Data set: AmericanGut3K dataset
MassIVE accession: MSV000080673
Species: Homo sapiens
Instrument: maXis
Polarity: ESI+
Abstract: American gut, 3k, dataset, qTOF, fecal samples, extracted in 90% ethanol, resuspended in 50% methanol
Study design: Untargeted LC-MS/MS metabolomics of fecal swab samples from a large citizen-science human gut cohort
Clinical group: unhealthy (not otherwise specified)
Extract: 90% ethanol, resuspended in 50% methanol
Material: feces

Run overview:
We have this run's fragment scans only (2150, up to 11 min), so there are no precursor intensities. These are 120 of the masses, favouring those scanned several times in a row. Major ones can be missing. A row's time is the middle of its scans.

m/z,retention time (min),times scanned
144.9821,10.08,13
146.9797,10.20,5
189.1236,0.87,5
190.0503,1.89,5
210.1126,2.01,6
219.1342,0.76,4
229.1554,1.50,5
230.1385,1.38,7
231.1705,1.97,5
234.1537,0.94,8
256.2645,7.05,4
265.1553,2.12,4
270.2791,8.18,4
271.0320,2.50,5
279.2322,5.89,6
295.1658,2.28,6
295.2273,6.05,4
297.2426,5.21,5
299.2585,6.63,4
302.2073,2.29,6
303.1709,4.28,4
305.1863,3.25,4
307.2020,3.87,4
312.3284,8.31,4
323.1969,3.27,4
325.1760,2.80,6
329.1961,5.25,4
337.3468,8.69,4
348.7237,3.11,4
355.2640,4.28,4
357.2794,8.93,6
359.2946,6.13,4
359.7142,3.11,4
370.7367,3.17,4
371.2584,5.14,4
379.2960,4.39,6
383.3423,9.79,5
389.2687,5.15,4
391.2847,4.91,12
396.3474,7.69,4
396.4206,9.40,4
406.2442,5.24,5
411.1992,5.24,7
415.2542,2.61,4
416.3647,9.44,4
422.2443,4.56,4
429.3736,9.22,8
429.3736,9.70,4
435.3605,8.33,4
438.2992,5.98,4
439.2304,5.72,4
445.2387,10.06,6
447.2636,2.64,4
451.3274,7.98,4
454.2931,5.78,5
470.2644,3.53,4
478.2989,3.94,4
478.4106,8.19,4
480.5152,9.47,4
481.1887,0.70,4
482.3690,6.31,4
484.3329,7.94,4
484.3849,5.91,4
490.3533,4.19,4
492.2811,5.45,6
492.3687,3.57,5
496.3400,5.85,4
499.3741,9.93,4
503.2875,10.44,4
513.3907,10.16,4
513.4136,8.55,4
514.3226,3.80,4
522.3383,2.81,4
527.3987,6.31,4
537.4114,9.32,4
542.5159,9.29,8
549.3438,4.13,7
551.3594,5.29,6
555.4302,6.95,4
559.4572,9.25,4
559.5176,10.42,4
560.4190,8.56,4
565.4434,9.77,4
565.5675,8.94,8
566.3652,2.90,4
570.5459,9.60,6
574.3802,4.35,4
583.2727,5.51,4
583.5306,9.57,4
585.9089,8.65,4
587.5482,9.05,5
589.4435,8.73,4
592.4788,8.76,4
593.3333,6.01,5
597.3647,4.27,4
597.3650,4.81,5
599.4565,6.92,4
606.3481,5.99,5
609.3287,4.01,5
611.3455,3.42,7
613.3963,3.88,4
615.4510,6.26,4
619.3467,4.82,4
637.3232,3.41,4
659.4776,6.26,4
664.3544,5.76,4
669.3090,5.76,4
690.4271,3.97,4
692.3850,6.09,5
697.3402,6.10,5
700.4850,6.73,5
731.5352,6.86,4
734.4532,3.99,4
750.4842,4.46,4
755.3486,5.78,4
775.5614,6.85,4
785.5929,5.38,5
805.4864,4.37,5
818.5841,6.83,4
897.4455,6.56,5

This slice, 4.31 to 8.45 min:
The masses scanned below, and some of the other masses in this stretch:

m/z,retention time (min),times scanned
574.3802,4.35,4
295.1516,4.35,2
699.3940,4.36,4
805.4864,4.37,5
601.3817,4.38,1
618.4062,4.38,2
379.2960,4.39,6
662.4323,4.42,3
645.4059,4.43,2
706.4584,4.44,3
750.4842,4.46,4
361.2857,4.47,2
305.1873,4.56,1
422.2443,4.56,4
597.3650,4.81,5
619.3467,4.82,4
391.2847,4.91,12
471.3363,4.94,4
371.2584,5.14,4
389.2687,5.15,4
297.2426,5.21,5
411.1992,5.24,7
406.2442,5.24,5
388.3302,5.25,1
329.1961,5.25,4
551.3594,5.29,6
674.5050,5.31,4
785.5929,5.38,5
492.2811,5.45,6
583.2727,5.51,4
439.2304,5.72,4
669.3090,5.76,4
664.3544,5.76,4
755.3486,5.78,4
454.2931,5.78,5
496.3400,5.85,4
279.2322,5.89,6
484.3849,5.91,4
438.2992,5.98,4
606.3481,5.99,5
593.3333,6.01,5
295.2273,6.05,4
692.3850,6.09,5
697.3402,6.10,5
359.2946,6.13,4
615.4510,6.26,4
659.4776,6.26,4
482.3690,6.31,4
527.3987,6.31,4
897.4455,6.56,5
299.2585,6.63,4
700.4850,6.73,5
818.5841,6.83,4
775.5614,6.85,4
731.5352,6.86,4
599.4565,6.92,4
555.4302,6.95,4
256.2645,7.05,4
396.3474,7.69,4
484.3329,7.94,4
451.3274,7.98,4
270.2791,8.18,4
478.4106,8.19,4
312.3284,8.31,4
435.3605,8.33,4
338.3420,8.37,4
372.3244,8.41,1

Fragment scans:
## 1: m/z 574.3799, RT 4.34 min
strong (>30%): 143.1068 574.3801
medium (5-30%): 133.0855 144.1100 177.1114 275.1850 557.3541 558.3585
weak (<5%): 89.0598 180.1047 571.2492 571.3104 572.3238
Tentatively CCCCCC(=O)OCCOCCOCCOCCOCCOCCOCCOCCOCCOCCO (C26H52O12, [M+NH4]+). Estimated probability 0.70. Class: Fatty Acyls.
Annotated peaks:
- m/z 574.3801 C26H56NO12+ precursor
- m/z 557.3541 C26H53O12+ (NH3 lost)
- m/z 275.1850 C14H27O5+
- m/z 143.1068 C8H15O2+
- m/z 133.0855 C6H13O3+
- m/z 89.0598 C4H9O2+
Structure candidates for C26H52O12 [M+NH4]+, most likely first:
- CCCCCC(=O)OCCOCCOCCOCCOCCOCCOCCOCCOCCOCCO, p=0.70
- CCC(C)(C)C(=O)OCCOCCOCCOCCOCCOCCOCCOCCOCCOCCO, p=0.04
- something else, p=0.26

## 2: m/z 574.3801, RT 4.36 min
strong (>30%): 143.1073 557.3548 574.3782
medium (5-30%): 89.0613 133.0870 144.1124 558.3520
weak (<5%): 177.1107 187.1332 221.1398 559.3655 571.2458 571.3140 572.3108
Tentatively CCCCCC(=O)OCCOCCOCCOCCOCCOCCOCCOCCOCCOCCO (C26H52O12, [M+NH4]+). Estimated probability 0.70. Class: Fatty Acyls.
Annotated peaks:
- m/z 574.3782 C26H56NO12+ precursor
- m/z 558.3520 C25H52NO12+ (CH4 lost)
- m/z 557.3548 C26H53O12+ (NH3 lost)
- m/z 143.1073 C8H15O2+
- m/z 133.0870 C6H13O3+
Structure candidates for C26H52O12 [M+NH4]+, most likely first:
- CCCCCC(=O)OCCOCCOCCOCCOCCOCCOCCOCCOCCOCCO, p=0.70
- CCC(C)(C)C(=O)OCCOCCOCCOCCOCCOCCOCCOCCOCCOCCO, p=0.04
- something else, p=0.26

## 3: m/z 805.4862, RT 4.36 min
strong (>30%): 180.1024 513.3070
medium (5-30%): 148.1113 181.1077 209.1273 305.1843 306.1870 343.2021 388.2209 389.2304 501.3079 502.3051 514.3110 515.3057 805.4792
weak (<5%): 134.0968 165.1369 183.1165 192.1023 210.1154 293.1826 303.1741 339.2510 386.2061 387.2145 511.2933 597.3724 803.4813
Ion formula probably C48H69O10+. This scan alone may not settle the call. Some main peaks are unassigned, so the spectrum may be mixed.

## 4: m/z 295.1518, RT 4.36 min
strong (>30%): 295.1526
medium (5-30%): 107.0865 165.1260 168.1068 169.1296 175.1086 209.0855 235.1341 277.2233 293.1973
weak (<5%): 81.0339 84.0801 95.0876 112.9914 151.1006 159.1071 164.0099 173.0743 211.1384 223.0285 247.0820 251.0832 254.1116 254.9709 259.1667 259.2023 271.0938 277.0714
Low-mass fragments fit 107.0865 C8H11+, 81.0339 C5H5O+.

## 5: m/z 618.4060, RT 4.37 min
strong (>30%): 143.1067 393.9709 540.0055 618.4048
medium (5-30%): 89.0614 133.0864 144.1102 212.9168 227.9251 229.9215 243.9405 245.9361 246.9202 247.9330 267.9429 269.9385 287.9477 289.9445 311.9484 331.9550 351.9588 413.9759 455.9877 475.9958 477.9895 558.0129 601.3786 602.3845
C28H60NO13+; most likely C28H56O13 as [M+NH4]+. No structure assigned.

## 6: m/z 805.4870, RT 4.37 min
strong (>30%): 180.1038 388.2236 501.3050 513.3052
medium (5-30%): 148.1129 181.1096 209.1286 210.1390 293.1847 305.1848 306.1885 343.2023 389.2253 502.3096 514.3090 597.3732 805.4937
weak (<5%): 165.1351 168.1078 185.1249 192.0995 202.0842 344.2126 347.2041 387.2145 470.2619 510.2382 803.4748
Ion formula probably C48H69O10+. This scan alone may not settle the call.

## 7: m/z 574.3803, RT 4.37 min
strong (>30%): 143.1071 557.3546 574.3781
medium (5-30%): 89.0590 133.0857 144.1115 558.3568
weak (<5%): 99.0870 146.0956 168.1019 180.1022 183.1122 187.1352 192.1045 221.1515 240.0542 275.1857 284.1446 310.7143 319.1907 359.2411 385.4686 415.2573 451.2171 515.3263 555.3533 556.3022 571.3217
C26H56NO12+; most likely C26H52O12 as [M+NH4]+. No structure assigned. This scan alone may not settle the call. Estimated probability 0.92.
Annotated peaks:
- m/z 574.3781 C26H56NO12+ precursor
- m/z 557.3546 C26H53O12+ (NH3 lost)
- m/z 275.1857 C14H27O5+
- m/z 180.1022 C10H14NO2+
- m/z 143.1071 C8H15O2+
- m/z 133.0857 C6H13O3+
- m/z 89.0590 C4H9O2+
Structure candidates for C26H52O12 [M+NH4]+, most likely first:
- CCCCCC(=O)OCCOCCOCCOCCOCCOCCOCCOCCOCCOCCO, p=0.39
- CCC(C)(C)C(=O)OCCOCCOCCOCCOCCOCCOCCOCCOCCOCCO, p=0.09
- something else, p=0.52

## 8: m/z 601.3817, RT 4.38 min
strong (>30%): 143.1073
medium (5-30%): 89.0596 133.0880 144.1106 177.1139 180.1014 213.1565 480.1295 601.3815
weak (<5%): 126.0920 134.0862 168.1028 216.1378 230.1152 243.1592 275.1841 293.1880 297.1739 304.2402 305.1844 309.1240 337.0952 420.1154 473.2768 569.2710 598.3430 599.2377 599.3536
Comes out with scan 5, and the two masses fit one molecule, C28H56O13, as [M+NH4]+ there and [M+H]+ here. The ion is then C28H57O13+.
Annotated peaks:
- m/z 601.3815 C28H57O13+ precursor
- m/z 143.1073 C8H15O2+
- m/z 89.0596 C4H9O2+

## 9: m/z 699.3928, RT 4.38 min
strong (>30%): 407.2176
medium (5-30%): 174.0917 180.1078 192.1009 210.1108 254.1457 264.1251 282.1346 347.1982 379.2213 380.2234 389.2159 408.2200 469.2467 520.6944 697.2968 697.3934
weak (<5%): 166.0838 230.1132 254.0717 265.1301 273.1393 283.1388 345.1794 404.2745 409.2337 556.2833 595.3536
Not annotated.

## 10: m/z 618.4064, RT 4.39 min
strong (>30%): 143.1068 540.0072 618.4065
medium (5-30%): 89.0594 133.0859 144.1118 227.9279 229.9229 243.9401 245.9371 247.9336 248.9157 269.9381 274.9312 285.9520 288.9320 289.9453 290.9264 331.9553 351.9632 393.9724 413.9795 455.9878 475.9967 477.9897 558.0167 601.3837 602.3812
C28H60NO13+; most likely C28H56O13 as [M+NH4]+. No structure assigned.

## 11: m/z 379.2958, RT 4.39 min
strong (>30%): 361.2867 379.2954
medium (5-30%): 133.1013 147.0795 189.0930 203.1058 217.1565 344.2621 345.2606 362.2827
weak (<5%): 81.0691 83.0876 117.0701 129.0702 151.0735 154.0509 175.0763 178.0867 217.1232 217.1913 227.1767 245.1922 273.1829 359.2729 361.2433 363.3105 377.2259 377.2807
Ion formula probably C22H39N2O3+. Estimated probability 0.83.
Annotated peaks:
- m/z 379.2954 C22H39N2O3+ precursor
- m/z 361.2867 C22H37N2O2+ (H2O lost)
- m/z 227.1767 C12H23N2O2+
- m/z 217.1913 C11H25N2O2+
- m/z 178.0867 C10H12NO2+
- m/z 175.0763 C11H11O2+
- m/z 154.0509 C7H8NO3+
- m/z 133.1013 C10H13+
- m/z 129.0702 C10H9+
- m/z 117.0701 C9H9+

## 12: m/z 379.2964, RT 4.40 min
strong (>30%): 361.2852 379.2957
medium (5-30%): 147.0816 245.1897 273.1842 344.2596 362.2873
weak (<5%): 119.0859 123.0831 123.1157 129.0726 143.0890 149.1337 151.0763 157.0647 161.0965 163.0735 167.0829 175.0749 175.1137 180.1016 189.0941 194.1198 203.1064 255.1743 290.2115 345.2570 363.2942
C22H39N2O3+; most likely C22H38N2O3 as [M+H]+. No structure assigned. Estimated probability 0.79.
Annotated peaks:
- m/z 379.2957 C22H39N2O3+ precursor
- m/z 361.2852 C22H37N2O2+ (H2O lost)
- m/z 344.2596 C22H34NO2+ (H2O + NH3 lost)
- m/z 290.2115 C18H28NO2+ (C4H11NO lost)
- m/z 245.1897 C17H25O+
- m/z 203.1064 C13H15O2+
- m/z 175.0749 C11H11O2+
- m/z 151.0763 C9H11O2+
- m/z 147.0816 C10H11O+
- m/z 119.0859 C9H11+

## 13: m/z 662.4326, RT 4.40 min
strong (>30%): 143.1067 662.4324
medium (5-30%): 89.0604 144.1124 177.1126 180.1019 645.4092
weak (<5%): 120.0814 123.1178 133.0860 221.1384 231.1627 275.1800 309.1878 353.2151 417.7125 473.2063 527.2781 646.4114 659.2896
Tentatively CCCCCC(=O)OCCOCCOCCOCCOCCOCCOCCOCCOCCOCCOCCOCCO (C30H60O14, [M+NH4]+). Estimated probability 0.68. Class: Fatty Acyls.
Annotated peaks:
- m/z 662.4324 C30H64NO14+ precursor
- m/z 645.4092 C30H61O14+ (NH3 lost)
- m/z 180.1019 C10H14NO2+
- m/z 177.1126 C8H17O4+
- m/z 143.1067 C8H15O2+
- m/z 133.0860 C6H13O3+
- m/z 89.0604 C4H9O2+
Structure candidates for C30H60O14 [M+NH4]+, most likely first:
- CCCCCC(=O)OCCOCCOCCOCCOCCOCCOCCOCCOCCOCCOCCOCCO, p=0.68
- something else, p=0.32

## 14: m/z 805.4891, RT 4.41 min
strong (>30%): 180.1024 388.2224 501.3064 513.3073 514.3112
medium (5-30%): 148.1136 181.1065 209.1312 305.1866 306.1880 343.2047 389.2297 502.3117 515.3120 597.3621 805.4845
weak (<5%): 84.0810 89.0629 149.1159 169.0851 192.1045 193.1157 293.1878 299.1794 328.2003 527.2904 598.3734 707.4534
Ion formula probably C48H69O10+. This ion alone may not settle the call.

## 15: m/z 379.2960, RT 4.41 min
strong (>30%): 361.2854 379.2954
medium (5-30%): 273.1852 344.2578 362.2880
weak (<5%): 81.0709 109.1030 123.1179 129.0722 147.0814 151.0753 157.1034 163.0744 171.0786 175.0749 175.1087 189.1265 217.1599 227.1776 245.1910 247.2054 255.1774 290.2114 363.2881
C22H39N2O3+; most likely C22H38N2O3 as [M+H]+. No structure assigned. Estimated probability 0.79.
Annotated peaks:
- m/z 379.2954 C22H39N2O3+ precursor
- m/z 361.2854 C22H37N2O2+ (H2O lost)
- m/z 344.2578 C22H34NO2+ (H2O + NH3 lost)
- m/z 245.1910 C17H25O+
- m/z 175.0749 C11H11O2+
- m/z 151.0753 C9H11O2+
- m/z 81.0709 C6H9+

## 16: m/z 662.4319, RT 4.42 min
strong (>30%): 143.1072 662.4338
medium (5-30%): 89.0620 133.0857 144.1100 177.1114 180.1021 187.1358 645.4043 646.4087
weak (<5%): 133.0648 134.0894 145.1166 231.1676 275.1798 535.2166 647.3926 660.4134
Ion formula C30H64NO14+; adduct and structure open. This scan alone may not settle the call. Estimated probability 0.94.
Annotated peaks:
- m/z 662.4338 C30H64NO14+ precursor
- m/z 645.4043 C30H61O14+ (NH3 lost)
- m/z 180.1021 C10H14NO2+
- m/z 143.1072 C8H15O2+
- m/z 133.0857 C6H13O3+

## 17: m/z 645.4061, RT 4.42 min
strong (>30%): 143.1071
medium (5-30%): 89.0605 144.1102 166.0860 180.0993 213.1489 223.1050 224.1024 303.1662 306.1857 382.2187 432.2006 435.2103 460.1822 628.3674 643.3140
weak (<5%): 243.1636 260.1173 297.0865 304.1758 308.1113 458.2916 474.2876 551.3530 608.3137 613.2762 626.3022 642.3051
Appears at about the same time as scan 13, and the two masses fit one molecule, C30H60O14, as [M+NH4]+ there and [M+H]+ here. The ion is then C30H61O14+.
Annotated peaks:
- m/z 435.2103 C16H35O13+
- m/z 213.1489 C12H21O3+
- m/z 143.1071 C8H15O2+
- m/z 89.0605 C4H9O2+

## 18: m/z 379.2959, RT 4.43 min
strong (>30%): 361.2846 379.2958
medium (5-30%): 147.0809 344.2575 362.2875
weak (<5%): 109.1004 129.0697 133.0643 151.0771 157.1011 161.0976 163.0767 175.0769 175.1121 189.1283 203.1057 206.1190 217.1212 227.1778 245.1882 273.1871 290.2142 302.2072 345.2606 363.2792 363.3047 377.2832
Ion formula probably C22H39N2O3+. This scan alone may not settle the call. Estimated probability 0.84.
Annotated peaks:
- m/z 379.2958 C22H39N2O3+ precursor
- m/z 361.2846 C22H37N2O2+ (H2O lost)
- m/z 344.2575 C22H34NO2+ (H2O + NH3 lost)
- m/z 163.0767 C10H11O2+
- m/z 147.0809 C10H11O+

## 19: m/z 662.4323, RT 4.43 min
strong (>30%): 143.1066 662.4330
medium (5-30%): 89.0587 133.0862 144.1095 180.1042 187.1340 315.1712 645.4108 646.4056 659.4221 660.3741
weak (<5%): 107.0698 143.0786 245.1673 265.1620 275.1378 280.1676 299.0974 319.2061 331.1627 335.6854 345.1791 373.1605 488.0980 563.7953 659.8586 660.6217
Ion formula probably C30H64NO14+. Estimated probability 0.60.
Annotated peaks:
- m/z 662.4330 C30H64NO14+ precursor
- m/z 646.4056 C29H60NO14+ (CH4 lost)
- m/z 299.0974 C10H19O10+
- m/z 187.1340 C10H19O3+
- m/z 143.1066 C8H15O2+
- m/z 133.0862 C6H13O3+
- m/z 107.0698 C4H11O3+

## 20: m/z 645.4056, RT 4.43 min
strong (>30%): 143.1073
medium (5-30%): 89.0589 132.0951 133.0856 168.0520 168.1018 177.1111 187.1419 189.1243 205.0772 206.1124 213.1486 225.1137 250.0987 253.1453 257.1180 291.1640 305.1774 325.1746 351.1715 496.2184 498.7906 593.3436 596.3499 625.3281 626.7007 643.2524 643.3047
Appears at about the same time as scan 13, and together they fit one molecule, C30H60O14, as [M+NH4]+ there and [M+H]+ here. The ion is then C30H61O14+.
Annotated peaks:
- m/z 257.1180 C16H17O3+
- m/z 253.1453 C14H21O4+
- m/z 225.1137 C12H17O4+
- m/z 213.1486 C12H21O3+
- m/z 143.1073 C8H15O2+
- m/z 133.0856 C6H13O3+
- m/z 89.0589 C4H9O2+

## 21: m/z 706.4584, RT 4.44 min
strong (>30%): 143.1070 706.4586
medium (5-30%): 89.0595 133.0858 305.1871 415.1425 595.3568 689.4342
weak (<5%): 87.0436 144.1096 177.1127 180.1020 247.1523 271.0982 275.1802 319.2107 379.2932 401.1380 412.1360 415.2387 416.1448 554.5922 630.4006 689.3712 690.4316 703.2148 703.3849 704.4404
Ion formula probably C32H68NO15+. Estimated probability 0.59.
Annotated peaks:
- m/z 706.4586 C32H68NO15+ precursor
- m/z 690.4316 C31H64NO15+ (CH4 lost)
- m/z 689.4342 C32H65O15+ (NH3 lost)
- m/z 180.1020 C10H14NO2+
- m/z 177.1127 C8H17O4+
- m/z 143.1070 C8H15O2+
- m/z 133.0858 C6H13O3+
- m/z 89.0595 C4H9O2+

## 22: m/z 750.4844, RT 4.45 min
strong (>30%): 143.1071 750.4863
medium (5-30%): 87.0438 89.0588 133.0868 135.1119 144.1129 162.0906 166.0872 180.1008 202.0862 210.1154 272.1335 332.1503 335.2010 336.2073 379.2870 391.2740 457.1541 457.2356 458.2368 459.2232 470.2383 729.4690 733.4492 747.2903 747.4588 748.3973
C34H72NO16+; most likely C34H68O16 as [M+NH4]+. No structure assigned. This scan alone may not settle the call. Estimated probability 0.83.
Annotated peaks:
- m/z 750.4863 C34H72NO16+ precursor
- m/z 391.2740 C23H37NO4+•
- m/z 335.2010 C23H27O2+
- m/z 332.1503 C18H22NO5+
- m/z 272.1335 C9H22NO8+
- m/z 202.0862 C12H12NO2+
- m/z 166.0872 C9H12NO2+
- m/z 143.1071 C8H15O2+
- m/z 133.0868 C6H13O3+
- m/z 87.0438 C4H7O2+
Structure candidates for C34H68O16 [M+NH4]+, most likely first:
- CCCCCC(=O)OCCOCCOCCOCCOCCOCCOCCOCCOCCOCCOCCOCCOCCOCCO (in silico), p=0.16
- something else, p=0.84

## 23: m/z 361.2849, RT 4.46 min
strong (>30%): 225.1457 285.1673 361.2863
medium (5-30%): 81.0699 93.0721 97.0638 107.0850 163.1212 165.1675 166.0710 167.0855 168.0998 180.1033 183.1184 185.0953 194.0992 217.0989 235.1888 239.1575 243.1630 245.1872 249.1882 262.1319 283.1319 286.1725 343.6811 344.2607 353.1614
Ion formula probably C22H37N2O2+. This ion alone may not settle the call.

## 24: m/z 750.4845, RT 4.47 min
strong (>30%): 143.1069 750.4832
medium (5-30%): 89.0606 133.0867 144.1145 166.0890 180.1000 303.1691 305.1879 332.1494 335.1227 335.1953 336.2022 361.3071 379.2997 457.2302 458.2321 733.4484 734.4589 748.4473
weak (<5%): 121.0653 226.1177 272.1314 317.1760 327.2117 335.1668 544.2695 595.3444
C34H72NO16+; most likely C34H68O16 as [M+NH4]+. No structure assigned. This scan alone may not settle the call. Estimated probability 0.79.
Annotated peaks:
- m/z 750.4832 C34H72NO16+ precursor
- m/z 379.2997 C27H39O+
- m/z 336.2022 C15H30NO7+
- m/z 332.1494 C18H22NO5+
- m/z 327.2117 C25H27+
- m/z 317.1760 C19H25O4+
- m/z 143.1069 C8H15O2+
- m/z 133.0867 C6H13O3+
- m/z 121.0653 C8H9O+
- m/z 89.0606 C4H9O2+
Structure candidates for C34H68O16 [M+NH4]+, most likely first:
- CCCCCC(=O)OCCOCCOCCOCCOCCOCCOCCOCCOCCOCCOCCOCCOCCOCCO (in silico), p=0.14
- something else, p=0.86

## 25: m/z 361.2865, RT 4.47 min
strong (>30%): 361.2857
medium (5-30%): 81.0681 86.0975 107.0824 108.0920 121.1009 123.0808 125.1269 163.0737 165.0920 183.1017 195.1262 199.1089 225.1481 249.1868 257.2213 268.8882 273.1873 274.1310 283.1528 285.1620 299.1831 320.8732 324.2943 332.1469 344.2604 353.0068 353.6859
Mass differences fit NH3 to 344.2604. Low-mass fragments fit 165.0920 C10H13O2+, 123.0808 C8H11O+, 121.1009 C9H13+.

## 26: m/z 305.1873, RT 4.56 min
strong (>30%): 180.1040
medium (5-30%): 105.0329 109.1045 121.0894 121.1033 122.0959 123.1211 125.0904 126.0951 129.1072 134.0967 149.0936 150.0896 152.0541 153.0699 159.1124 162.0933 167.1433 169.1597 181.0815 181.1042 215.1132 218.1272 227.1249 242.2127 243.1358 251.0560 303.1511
Low-mass fragments fit 169.1597 C11H21O+, 134.0967 C9H12N+.

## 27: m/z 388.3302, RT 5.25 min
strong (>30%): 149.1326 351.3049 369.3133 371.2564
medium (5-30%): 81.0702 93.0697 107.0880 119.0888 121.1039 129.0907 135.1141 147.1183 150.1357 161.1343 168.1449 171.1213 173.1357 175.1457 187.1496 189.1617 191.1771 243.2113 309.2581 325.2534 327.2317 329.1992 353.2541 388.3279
Low-mass fragments fit 149.1326 C11H17+, 93.0697 C7H9+, 81.0702 C6H9+.

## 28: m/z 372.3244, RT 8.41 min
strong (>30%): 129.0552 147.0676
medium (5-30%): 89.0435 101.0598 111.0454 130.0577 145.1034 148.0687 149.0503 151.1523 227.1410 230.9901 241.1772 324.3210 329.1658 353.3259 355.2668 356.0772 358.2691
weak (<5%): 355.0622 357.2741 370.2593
Low-mass fragments fit 129.0552 C6H9O3+, 101.0598 C5H9O2+.

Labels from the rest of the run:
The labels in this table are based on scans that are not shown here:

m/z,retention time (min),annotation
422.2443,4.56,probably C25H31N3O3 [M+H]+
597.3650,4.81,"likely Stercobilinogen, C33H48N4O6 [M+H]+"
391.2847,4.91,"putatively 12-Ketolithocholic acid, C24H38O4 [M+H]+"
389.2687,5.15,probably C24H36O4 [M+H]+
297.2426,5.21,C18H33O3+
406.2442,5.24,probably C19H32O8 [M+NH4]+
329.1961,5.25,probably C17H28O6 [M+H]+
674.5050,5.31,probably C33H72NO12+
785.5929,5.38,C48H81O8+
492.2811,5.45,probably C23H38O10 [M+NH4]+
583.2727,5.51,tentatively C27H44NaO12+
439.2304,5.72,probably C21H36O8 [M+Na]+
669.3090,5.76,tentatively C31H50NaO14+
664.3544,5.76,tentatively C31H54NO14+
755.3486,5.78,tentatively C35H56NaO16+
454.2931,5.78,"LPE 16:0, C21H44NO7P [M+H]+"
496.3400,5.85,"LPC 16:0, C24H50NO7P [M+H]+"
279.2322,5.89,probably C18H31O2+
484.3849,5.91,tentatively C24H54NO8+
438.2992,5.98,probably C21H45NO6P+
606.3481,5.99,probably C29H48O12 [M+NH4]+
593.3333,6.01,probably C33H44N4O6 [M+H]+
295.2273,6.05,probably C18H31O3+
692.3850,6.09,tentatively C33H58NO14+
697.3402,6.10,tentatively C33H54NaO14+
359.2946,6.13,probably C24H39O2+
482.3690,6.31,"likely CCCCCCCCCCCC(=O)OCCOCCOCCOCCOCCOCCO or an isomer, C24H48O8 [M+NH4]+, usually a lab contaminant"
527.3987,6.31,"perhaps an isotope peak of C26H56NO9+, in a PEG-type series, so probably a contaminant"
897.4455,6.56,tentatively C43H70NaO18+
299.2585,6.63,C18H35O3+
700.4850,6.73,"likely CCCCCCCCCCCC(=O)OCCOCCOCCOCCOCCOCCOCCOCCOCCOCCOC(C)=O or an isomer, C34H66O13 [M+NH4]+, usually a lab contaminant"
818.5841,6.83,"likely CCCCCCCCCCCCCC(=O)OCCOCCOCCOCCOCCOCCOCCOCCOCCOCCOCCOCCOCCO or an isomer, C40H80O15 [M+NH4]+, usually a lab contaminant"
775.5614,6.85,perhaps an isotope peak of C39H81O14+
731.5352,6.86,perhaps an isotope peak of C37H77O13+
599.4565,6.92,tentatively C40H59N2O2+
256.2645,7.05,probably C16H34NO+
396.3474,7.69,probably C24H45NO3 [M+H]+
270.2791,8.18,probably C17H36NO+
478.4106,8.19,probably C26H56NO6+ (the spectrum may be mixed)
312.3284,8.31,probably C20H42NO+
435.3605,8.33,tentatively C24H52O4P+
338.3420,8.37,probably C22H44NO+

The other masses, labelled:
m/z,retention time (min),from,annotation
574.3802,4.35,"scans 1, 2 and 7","tentatively CCCCCC(=O)OCCOCCOCCOCCOCCOCCOCCOCCOCCOCCO, C26H52O12 [M+NH4]+, usually a lab contaminant"
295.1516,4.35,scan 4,no label
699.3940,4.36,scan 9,no label
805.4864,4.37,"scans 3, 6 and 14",tentatively C48H69O10+ (the spectrum may be mixed)
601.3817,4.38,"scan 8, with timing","probably [M+H]+ of the molecule that gives 618.4062 (C28H56O13), in a PEG-type series, so probably a contaminant"
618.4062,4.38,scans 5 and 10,"probably C28H56O13 [M+NH4]+, in a PEG-type series, so probably a contaminant"
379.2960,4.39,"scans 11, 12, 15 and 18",probably C22H38N2O3 [M+H]+
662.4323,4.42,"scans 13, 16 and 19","tentatively CCCCCC(=O)OCCOCCOCCOCCOCCOCCOCCOCCOCCOCCOCCOCCO, C30H60O14 [M+NH4]+, usually a lab contaminant"
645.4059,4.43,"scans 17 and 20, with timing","probably [M+H]+ of the molecule that gives 662.4323 (C30H60O14), usually a lab contaminant"
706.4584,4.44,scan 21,"tentatively C32H68NO15+, in a PEG-type series, so probably a contaminant"
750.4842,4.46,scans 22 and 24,"probably C34H68O16 [M+NH4]+, in a PEG-type series, so probably a contaminant"
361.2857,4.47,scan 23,tentatively C22H37N2O2+
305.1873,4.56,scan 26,no label
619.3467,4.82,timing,probably [M+Na]+ of the molecule that gives 597.3650 (likely Stercobilinogen)
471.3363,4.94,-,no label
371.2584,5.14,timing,probably [M+H-H2O]+ of the molecule that gives 389.2687 (C24H36O4)
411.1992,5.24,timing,probably [M+Na]+ of the molecule that gives 406.2442 (C19H32O8)
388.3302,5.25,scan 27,no label
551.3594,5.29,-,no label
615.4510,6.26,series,"likely a PEG-type polymer or detergent, one of a series 44.026 Da apart in neutral mass"
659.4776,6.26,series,"likely a PEG-type polymer or detergent, one of a series 44.026 Da apart in neutral mass"
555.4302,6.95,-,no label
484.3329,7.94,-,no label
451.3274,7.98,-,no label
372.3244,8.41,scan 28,no label

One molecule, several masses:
- At 4.38 min, 2 masses probably come from one molecule, C28H56O13, in a PEG-type series, so probably a contaminant: 618.4062 [M+NH4]+ and 601.3817 [M+H]+.
- At 4.42 min, 2 masses probably come from one molecule, tentatively CCCCCC(=O)OCCOCCOCCOCCOCCOCCOCCOCCOCCOCCOCCOCCO (C30H60O14), usually a lab contaminant: 662.4323 [M+NH4]+ and 645.4059 [M+H]+.
- At 4.81 min, 2 masses probably come from one molecule, likely Stercobilinogen (C33H48N4O6): 597.3650 [M+H]+ and 619.3467 [M+Na]+.
- At 5.15 min, 2 masses probably come from one molecule, C24H36O4: 389.2687 [M+H]+ and 371.2584 [M+H-H2O]+.
- At 5.24 min, 2 masses probably come from one molecule, C19H32O8: 406.2442 [M+NH4]+ and 411.1992 [M+Na]+.